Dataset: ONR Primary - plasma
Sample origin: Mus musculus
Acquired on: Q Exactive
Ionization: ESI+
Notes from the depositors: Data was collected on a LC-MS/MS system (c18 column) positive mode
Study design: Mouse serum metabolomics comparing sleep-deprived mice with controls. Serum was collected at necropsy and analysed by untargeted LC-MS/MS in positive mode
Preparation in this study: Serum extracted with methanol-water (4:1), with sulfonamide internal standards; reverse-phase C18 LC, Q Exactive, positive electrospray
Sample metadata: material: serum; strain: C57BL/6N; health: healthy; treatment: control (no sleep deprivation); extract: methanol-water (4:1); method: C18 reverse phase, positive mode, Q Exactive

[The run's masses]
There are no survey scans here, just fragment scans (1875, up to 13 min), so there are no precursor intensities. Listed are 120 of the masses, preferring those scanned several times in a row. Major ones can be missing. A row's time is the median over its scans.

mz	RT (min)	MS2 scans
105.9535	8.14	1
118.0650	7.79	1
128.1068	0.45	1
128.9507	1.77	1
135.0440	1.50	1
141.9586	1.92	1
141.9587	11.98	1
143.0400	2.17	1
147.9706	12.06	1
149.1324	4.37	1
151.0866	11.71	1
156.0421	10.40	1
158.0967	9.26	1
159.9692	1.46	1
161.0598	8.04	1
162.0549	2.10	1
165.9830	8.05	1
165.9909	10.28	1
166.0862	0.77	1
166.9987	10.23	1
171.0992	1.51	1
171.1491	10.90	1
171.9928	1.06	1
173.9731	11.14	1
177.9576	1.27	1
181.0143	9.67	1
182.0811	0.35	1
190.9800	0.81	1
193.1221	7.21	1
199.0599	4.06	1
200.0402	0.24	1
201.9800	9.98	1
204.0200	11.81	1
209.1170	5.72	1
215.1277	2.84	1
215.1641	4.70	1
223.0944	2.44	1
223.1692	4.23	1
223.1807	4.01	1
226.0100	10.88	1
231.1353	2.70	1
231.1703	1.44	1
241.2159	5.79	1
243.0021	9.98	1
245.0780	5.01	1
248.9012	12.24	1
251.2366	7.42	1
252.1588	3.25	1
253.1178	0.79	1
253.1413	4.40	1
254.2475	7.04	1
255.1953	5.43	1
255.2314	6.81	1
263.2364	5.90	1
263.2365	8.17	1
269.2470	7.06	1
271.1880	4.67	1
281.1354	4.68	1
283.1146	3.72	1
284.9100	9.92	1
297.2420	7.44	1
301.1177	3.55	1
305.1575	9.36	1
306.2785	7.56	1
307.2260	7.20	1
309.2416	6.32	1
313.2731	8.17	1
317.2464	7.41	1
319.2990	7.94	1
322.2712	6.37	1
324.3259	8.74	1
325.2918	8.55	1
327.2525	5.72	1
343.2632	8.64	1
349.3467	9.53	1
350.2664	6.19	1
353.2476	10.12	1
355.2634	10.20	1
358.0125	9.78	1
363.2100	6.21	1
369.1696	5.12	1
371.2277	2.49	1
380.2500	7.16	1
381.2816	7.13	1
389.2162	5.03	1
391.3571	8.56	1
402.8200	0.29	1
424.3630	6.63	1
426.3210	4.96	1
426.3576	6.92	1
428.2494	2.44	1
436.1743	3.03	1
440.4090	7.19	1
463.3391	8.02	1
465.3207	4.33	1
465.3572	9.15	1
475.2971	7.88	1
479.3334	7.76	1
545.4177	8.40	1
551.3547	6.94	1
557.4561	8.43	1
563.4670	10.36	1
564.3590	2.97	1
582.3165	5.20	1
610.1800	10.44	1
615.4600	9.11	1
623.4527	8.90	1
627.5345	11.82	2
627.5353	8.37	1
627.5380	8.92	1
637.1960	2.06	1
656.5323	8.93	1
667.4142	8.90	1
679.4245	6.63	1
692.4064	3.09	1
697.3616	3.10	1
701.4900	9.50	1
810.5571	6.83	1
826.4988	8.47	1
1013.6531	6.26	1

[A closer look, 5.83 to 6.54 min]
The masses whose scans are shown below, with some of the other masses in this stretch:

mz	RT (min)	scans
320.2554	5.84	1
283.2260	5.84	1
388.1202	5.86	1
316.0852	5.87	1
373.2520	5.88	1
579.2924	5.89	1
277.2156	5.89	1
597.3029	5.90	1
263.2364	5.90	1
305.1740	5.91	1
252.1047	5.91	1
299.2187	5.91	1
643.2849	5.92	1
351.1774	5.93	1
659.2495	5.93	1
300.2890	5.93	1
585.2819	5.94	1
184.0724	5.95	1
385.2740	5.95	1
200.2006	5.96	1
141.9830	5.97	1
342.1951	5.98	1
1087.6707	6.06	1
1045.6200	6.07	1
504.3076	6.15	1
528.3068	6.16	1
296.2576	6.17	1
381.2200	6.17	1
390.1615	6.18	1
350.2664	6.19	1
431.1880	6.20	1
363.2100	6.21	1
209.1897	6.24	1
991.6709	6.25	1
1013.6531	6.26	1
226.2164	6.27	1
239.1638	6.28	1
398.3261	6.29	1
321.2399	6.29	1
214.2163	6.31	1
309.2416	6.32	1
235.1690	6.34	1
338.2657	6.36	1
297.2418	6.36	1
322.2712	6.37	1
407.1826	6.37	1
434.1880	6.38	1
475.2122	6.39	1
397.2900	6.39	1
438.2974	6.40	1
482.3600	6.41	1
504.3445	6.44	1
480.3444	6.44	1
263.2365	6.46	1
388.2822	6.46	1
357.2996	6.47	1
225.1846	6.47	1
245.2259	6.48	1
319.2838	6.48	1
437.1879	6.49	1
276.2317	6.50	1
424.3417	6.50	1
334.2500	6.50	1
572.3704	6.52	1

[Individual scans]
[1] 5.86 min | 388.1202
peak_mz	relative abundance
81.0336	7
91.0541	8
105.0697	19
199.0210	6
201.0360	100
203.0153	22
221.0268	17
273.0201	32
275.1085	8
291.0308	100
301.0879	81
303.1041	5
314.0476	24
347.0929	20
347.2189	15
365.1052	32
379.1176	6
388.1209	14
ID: Fragments with one fitting formula: 105.0697 C8H9+, 91.0541 C7H7+, 81.0336 C5H5O+.

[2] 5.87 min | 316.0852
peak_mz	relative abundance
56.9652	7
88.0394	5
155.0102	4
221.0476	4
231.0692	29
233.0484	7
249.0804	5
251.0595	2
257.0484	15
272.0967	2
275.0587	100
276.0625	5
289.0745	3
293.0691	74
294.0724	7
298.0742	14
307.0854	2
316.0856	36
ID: Neutral losses: H2O to 298.0742. Fragments with one fitting formula: 88.0394 C3H6NO2+.

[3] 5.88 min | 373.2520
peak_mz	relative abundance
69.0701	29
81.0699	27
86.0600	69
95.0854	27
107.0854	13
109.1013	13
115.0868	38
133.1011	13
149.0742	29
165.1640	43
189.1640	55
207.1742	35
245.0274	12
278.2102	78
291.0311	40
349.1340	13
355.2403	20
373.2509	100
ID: Fragments with one fitting formula: 165.1640 C12H21+, 133.1011 C10H13+, 115.0868 C5H11N2O+, 109.1013 C8H13+, 107.0854 C8H11+, 95.0854 C7H11+, 86.0600 C4H8NO+, 81.0699 C6H9+, 69.0701 C5H9+.

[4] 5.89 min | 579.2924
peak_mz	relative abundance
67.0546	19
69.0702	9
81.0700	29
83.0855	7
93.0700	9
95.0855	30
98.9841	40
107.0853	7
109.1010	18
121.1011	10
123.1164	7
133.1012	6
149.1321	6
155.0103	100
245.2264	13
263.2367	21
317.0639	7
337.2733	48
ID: Ion formula probably C27H48O11P+. Likely class: Glycerophospholipids.
Annotated peaks: 337.2733 C21H37O3+; 317.0639 C9H18O10P+; 263.2367 C18H31O+; 245.2264 C18H29+; 155.0103 C3H8O5P+; 149.1321 C11H17+; 133.1012 C10H13+; 123.1164 C9H15+; 121.1011 C9H13+; 109.1010 C8H13+; 107.0853 C8H11+; 98.9841 H4O4P+; 95.0855 C7H11+; 93.0700 C7H9+; 83.0855 C6H11+; 81.0700 C6H9+; 69.0702 C5H9+; 67.0546 C5H7+

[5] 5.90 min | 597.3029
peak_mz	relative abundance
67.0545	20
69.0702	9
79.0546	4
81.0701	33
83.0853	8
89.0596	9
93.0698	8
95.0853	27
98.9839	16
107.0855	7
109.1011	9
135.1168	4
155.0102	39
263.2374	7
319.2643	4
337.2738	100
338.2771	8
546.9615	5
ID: Tentatively the lipid LPI 18:2 (C27H49O12P, [M+H]+).
Annotated peaks: 337.2738 C21H37O3+; 263.2374 C18H31O+; 155.0102 C3H8O5P+; 135.1168 C10H15+; 109.1011 C8H13+; 107.0855 C8H11+; 98.9839 H4O4P+; 95.0853 C7H11+; 93.0698 C7H9+; 89.0596 C4H9O2+; 83.0853 C6H11+; 81.0701 C6H9+; 79.0546 C6H7+; 69.0702 C5H9+; 67.0545 C5H7+

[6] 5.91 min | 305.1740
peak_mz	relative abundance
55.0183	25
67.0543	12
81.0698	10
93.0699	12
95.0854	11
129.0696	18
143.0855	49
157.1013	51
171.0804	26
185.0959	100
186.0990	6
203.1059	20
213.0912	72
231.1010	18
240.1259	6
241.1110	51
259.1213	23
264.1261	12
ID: Ion formula probably C18H25O4+.
Annotated peaks: 231.1010 C14H15O3+ loss of C4H10O; 203.1059 C13H15O2+; 185.0959 C13H13O+; 171.0804 C12H11O+; 157.1013 C12H13+; 143.0855 C11H11+; 129.0696 C10H9+; 95.0854 C7H11+; 93.0699 C7H9+; 81.0698 C6H9+; 67.0543 C5H7+; 55.0183 C3H3O+

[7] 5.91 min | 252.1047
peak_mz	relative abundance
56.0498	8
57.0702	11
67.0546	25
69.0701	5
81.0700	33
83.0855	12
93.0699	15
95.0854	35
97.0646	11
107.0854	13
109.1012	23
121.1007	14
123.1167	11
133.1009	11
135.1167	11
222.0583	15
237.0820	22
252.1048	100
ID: Ion formula probably C13H18NO2S+.
Annotated peaks: 252.1048 C13H18NO2S+ precursor; 237.0820 C12H15NO2S+•; 222.0583 C11H12NO2S+ loss of C2H6; 135.1167 C10H15+; 133.1009 C10H13+; 123.1167 C9H15+; 121.1007 C9H13+; 109.1012 C8H13+; 107.0854 C8H11+; 97.0646 C6H9O+; 95.0854 C7H11+; 93.0699 C7H9+; 83.0855 C6H11+; 81.0700 C6H9+; 69.0701 C5H9+; 67.0546 C5H7+; 57.0702 C4H9+; 56.0498 C3H6N+

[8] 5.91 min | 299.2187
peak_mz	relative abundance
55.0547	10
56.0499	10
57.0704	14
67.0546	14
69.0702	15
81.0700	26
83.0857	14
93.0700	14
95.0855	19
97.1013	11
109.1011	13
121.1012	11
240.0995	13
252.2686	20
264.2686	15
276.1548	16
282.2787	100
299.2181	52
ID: Composition C15H32NaO4+; not identified further. This ion alone may not settle the call.

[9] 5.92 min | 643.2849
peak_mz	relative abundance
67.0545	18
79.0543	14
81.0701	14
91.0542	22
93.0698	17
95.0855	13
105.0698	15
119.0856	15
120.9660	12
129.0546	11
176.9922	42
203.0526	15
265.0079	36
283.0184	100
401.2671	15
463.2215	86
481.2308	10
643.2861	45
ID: Tentatively the lipid LPI 20:4 (C29H49O12P, [M+Na]+).
Annotated peaks: 643.2861 C29H49NaO12P+ precursor; 481.2308 C23H39NaO7P+; 463.2215 C23H37NaO6P+; 283.0184 C6H13NaO9P+; 265.0079 C6H11NaO8P+; 203.0526 C6H12NaO6+; 176.9922 C3H7NaO5P+; 129.0546 C6H9O3+; 119.0856 C9H11+; 105.0698 C8H9+; 95.0855 C7H11+; 93.0698 C7H9+; 91.0542 C7H7+; 81.0701 C6H9+; 79.0543 C6H7+; 67.0545 C5H7+

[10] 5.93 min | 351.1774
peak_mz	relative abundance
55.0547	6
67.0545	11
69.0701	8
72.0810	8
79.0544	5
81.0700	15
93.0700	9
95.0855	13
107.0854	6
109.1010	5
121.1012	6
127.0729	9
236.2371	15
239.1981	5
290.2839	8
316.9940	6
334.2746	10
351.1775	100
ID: Fragments with one fitting formula: 121.1012 C9H13+, 109.1010 C8H13+, 107.0854 C8H11+, 95.0855 C7H11+, 93.0700 C7H9+, 81.0700 C6H9+, 79.0544 C6H7+, 72.0810 C4H10N+, 69.0701 C5H9+, 67.0545 C5H7+, 55.0547 C4H7+.

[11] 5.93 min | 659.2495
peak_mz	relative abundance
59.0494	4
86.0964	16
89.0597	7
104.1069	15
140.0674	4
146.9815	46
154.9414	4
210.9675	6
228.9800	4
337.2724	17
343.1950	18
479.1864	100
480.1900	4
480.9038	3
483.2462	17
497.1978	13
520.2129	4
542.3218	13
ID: Neutral losses: C6H10O5 to 497.1978, C6H12O6 to 479.1864. Fragments with one fitting formula: 104.1069 C5H14NO+, 89.0597 C4H9O2+, 86.0964 C5H12N+.

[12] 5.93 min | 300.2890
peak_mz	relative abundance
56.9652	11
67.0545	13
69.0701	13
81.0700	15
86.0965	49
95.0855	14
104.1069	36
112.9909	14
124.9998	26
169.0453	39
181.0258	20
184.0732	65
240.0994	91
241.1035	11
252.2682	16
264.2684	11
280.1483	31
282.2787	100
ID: Neutral losses: H2O to 282.2787, 2 H2O to 264.2684. Fragments with one fitting formula: 104.1069 C5H14NO+, 95.0855 C7H11+, 86.0965 C5H12N+, 81.0700 C6H9+, 69.0701 C5H9+, 67.0545 C5H7+.

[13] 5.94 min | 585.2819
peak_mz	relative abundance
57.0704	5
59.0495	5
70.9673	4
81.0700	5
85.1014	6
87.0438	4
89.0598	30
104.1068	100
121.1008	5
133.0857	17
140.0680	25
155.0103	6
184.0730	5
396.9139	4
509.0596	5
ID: Ion formula probably C29H46O10P+. A better scan would help confirm this. Some main peaks are unassigned, so the spectrum may be mixed.

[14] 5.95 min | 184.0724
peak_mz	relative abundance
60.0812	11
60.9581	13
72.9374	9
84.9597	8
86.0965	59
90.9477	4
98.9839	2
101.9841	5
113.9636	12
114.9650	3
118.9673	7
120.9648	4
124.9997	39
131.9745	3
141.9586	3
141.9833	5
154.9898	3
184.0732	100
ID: [M]+ of C5H15NO4P, probably Phosphocholine, C[N+](C)(C)CCOP(=O)([O-])O.
Possible structures for C5H14NO4P [M]+ (probability): 84% Phosphocholine, C[N+](C)(C)CCOP(=O)([O-])O; 16% other
Annotated peaks: 184.0732 C5H15NO4P+ precursor; 124.9997 C2H6O4P+ loss of C3H9N; 86.0965 C5H12N+ loss of H3PO4; 60.0812 C3H10N+ protonated trimethylamine

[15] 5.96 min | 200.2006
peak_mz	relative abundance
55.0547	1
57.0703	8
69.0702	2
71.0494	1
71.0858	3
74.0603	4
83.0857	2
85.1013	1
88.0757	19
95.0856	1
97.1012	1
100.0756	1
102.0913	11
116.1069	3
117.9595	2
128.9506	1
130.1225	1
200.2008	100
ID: [M+H]+ of C12H25NO; probably Dodecanamide, CCCCCCCCCCCC(N)=O or a near isomer. Likely class: Fatty Acyls.
Annotated peaks: 200.2008 C12H26NO+ precursor; 130.1225 C7H16NO+ loss of C5H10; 116.1069 C6H14NO+ loss of C6H12; 102.0913 C5H12NO+ loss of C7H14; 100.0756 C5H10NO+; 97.1012 C7H13+; 88.0757 C4H10NO+; 83.0857 C6H11+; 74.0603 C3H8NO+; 71.0858 C5H11+; 71.0494 C4H7O+; 69.0702 C5H9+; 57.0703 C4H9+; 55.0547 C4H7+

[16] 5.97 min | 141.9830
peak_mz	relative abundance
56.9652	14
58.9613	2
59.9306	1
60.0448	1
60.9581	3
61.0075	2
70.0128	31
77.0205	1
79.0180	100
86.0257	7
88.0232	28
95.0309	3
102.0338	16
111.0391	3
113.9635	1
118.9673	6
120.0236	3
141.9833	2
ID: Fragments with one fitting formula: 79.0180 C5H3O+.

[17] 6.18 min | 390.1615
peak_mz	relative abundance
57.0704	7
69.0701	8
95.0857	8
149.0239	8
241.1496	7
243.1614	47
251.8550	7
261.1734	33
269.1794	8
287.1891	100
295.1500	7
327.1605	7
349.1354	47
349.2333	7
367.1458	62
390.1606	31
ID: Fragments with one fitting formula: 95.0857 C7H11+, 69.0701 C5H9+, 57.0704 C4H9+.

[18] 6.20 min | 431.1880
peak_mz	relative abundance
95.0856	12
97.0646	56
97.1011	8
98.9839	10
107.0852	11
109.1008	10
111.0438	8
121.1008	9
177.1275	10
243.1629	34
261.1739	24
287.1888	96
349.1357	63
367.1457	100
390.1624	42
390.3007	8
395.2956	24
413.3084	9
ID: Fragments with one fitting formula: 121.1008 C9H13+, 111.0438 C6H7O2+, 109.1008 C8H13+, 107.0852 C8H11+, 97.1011 C7H13+, 97.0646 C6H9O+, 95.0856 C7H11+.

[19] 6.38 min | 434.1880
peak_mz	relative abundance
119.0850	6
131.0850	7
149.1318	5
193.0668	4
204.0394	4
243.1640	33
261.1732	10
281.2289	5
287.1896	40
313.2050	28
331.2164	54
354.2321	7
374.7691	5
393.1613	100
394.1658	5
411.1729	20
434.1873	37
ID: Fragments with one fitting formula: 131.0850 C10H11+, 119.0850 C9H11+.

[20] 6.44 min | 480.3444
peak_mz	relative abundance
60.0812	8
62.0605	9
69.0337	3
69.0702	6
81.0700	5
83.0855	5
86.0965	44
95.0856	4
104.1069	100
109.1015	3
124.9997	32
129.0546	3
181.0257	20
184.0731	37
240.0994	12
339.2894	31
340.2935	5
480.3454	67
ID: Ion C24H51NO6P+, likely [M+H]+ of C24H50NO6P; structure open. Likely class: Glycerophospholipids.
Annotated peaks: 480.3454 C24H51NO6P+ precursor; 339.2894 C21H39O3+; 240.0994 C8H19NO5P+; 184.0731 C5H15NO4P+; 181.0257 C5H10O5P+; 124.9997 C2H6O4P+; 104.1069 C5H14NO+; 95.0856 C7H11+; 86.0965 C5H12N+; 83.0855 C6H11+; 81.0700 C6H9+; 69.0702 C5H9+; 62.0605 C2H8NO+; 60.0812 C3H10N+

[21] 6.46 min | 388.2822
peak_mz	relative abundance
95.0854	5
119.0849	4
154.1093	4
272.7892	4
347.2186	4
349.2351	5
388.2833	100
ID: Composition C22H39NNaO3+; not identified further. This ion alone may not settle the call.

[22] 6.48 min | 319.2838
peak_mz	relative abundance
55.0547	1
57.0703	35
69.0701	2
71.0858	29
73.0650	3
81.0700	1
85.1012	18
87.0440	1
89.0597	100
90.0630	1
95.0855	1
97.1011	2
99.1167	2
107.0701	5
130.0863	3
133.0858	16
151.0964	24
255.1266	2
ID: Ion C18H39O4+, likely [M+H]+ of C18H38O4; structure open.
Annotated peaks: 151.0964 C6H15O4+; 107.0701 C4H11O3+; 85.1012 C6H13+; 71.0858 C5H11+; 57.0703 C4H9+

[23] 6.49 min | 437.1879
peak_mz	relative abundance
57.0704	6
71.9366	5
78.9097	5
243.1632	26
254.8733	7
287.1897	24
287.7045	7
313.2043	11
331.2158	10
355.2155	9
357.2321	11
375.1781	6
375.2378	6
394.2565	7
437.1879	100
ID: Neutral losses: SO3 to 357.2321. Fragments with one fitting formula: 57.0704 C4H9+.

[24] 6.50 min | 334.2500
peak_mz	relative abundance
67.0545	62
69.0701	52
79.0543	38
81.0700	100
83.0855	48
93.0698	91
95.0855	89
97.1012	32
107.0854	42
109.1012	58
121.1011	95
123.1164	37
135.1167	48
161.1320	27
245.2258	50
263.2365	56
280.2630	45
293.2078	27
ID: Fragments with one fitting formula: 161.1320 C12H17+, 135.1167 C10H15+, 123.1164 C9H15+, 121.1011 C9H13+, 109.1012 C8H13+, 107.0854 C8H11+, 97.1012 C7H13+, 95.0855 C7H11+, 93.0698 C7H9+, 83.0855 C6H11+, 81.0700 C6H9+, 79.0543 C6H7+, 69.0701 C5H9+, 67.0545 C5H7+. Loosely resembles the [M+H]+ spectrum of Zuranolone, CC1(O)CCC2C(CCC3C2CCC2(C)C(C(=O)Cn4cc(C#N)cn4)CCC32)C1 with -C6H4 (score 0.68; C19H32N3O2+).

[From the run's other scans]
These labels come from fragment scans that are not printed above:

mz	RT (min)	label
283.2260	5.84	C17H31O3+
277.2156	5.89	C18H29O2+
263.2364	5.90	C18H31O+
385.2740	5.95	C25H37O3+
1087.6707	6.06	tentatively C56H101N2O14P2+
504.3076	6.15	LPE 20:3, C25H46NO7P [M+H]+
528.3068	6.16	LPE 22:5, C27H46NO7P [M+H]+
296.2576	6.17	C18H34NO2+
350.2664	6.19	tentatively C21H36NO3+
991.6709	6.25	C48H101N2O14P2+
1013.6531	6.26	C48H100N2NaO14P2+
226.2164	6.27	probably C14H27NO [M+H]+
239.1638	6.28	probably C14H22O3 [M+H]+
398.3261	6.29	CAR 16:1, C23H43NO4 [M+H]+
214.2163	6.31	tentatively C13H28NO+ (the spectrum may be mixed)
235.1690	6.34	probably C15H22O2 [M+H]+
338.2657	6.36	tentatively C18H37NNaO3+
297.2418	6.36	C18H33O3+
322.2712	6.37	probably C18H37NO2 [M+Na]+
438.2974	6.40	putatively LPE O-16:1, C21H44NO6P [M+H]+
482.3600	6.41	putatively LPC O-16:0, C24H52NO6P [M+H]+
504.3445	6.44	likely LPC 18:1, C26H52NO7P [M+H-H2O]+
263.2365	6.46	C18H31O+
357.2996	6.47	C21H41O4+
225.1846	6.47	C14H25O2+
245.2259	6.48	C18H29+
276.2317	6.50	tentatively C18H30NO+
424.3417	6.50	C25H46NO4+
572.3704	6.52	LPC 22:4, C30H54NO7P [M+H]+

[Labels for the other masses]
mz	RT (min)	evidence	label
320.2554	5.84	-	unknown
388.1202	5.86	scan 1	unknown
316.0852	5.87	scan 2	unknown
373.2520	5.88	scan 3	unknown
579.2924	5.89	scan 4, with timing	probably [M+H-H2O]+ of the molecule that gives 597.3029 (tentatively LPI 18:2)
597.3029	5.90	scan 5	tentatively LPI 18:2, C27H49O12P [M+H]+
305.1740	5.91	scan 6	tentatively C18H25O4+
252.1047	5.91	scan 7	tentatively C13H18NO2S+
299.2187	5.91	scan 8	probably C15H32NaO4+
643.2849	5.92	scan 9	tentatively LPI 20:4, C29H49O12P [M+Na]+
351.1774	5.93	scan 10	unknown
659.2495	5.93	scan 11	unknown
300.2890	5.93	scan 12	unknown
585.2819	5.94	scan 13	tentatively C29H46O10P+ (the spectrum may be mixed)
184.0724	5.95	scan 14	likely Phosphocholine, C5H15NO4P [M]+
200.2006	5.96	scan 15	likely Dodecanamide or an isomer, C12H25NO [M+H]+, usually a lab contaminant
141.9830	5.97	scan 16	unknown
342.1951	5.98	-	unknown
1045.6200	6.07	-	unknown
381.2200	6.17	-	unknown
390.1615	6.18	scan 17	unknown
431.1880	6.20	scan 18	unknown
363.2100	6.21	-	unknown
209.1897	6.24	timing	probably [M+H-NH3]+ of the molecule that gives 226.2164 (C14H27NO)
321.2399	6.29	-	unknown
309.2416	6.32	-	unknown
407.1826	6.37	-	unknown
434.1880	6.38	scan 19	unknown
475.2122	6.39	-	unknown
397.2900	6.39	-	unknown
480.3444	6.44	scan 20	probably C24H50NO6P [M+H]+
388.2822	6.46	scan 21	probably C22H39NNaO3+
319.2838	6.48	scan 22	probably C18H38O4 [M+H]+
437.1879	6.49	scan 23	unknown
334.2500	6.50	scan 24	unknown

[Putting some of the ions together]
- At 5.90 min, 2 masses probably come from one molecule, tentatively LPI 18:2 (C27H49O12P): 597.3029 [M+H]+ and 579.2924 [M+H-H2O]+.
- At 6.27 min, 2 masses probably come from one molecule, C14H27NO: 226.2164 [M+H]+ and 209.1897 [M+H-NH3]+.